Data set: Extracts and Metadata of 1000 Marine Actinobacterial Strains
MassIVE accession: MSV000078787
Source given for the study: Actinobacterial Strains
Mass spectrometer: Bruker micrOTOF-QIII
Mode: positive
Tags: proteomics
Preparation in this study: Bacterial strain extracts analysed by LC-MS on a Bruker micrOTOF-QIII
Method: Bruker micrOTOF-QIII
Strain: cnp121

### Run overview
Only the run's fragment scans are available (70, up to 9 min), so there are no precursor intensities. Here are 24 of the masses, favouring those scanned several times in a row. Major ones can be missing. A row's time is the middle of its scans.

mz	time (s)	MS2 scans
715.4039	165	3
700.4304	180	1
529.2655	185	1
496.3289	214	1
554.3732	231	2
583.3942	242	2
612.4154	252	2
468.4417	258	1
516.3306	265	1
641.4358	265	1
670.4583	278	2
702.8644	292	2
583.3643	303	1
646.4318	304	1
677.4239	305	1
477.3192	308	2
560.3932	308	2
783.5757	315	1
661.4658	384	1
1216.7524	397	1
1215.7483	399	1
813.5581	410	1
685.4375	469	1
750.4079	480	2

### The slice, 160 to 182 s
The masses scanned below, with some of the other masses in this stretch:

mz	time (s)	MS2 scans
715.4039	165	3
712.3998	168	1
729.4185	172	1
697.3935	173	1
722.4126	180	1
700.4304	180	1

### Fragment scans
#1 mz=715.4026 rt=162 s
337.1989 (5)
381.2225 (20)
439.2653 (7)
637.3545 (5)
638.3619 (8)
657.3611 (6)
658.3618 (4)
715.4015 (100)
Best ion formula, uncertain: C38H60NaO11+. Confidence 0.52.
Peak formulas, by exact mass: 637.3545 C32H54NaO11+ (loss of C6H6); 715.4015 precursor

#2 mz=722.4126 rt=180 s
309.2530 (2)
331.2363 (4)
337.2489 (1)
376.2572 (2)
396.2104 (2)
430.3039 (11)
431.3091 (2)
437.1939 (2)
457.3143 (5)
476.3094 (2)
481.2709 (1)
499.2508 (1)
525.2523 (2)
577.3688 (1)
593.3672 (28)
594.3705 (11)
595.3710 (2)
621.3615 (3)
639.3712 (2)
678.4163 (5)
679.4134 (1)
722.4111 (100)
Likely Tumescenamide C, CC=C1NC(=O)C(Cc2ccc(O)cc2)NC(=O)C(C(C)C)NC(=O)C(CC(C)C)NC(=O)C(NC(=O)C(C)CC(C)CCC)C(C)OC1=O or a close isomer (C37H57N5O8, [M+Na]+). Confidence 0.71.
Peak formulas, by exact mass: 593.3672 C32H50N4NaO5+; 678.4163 C36H57N5NaO6+ (loss of CO2); 722.4111 precursor

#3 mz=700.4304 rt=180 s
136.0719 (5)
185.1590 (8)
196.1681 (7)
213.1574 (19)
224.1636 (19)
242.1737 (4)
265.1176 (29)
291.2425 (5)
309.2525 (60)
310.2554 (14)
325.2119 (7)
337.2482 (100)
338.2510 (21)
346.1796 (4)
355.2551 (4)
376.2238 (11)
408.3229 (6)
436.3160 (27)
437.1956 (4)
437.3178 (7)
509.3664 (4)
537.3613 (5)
Appears at about the same time as scan 2, and together they fit one molecule, C37H57N5O8, as [M+Na]+ there and [M+H]+ here. Tentatively Tumescenamide C, CC=C1NC(=O)C(Cc2ccc(O)cc2)NC(=O)C(C(C)C)NC(=O)C(CC(C)C)NC(=O)C(NC(=O)C(C)CC(C)CCC)C(C)OC1=O or a related isomer (C37H57N5O8, [M+H]+). Confidence 0.68.
Peak formulas, by exact mass: 136.0719 C3H10N3O3+; 224.1636 C13H22NO2+; 242.1737 C13H24NO3+; 265.1176 C13H17N2O4+

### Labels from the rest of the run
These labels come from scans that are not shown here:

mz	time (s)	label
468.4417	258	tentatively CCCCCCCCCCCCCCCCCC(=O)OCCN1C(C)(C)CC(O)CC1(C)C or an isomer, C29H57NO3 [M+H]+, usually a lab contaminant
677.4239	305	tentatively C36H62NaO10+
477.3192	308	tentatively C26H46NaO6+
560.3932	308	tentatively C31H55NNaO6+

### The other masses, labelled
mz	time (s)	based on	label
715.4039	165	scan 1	tentatively C38H60NaO11+
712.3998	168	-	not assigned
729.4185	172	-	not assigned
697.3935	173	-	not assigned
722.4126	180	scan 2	likely Tumescenamide C or an isomer, C37H57N5O8 [M+Na]+
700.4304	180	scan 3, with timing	probably [M+H]+ of the molecule that gives 722.4126 (likely Tumescenamide C or an isomer)
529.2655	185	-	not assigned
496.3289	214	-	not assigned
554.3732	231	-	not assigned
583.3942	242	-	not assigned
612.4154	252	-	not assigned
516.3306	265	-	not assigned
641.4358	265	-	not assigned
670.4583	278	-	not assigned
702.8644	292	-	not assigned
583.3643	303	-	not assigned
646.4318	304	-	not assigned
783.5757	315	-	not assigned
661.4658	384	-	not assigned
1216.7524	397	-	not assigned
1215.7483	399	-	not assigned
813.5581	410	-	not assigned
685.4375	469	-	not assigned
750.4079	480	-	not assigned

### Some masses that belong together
- At 180 s, 2 masses probably come from one molecule, likely Tumescenamide C or an isomer (C37H57N5O8): 722.4126 [M+Na]+ and 700.4304 [M+H]+.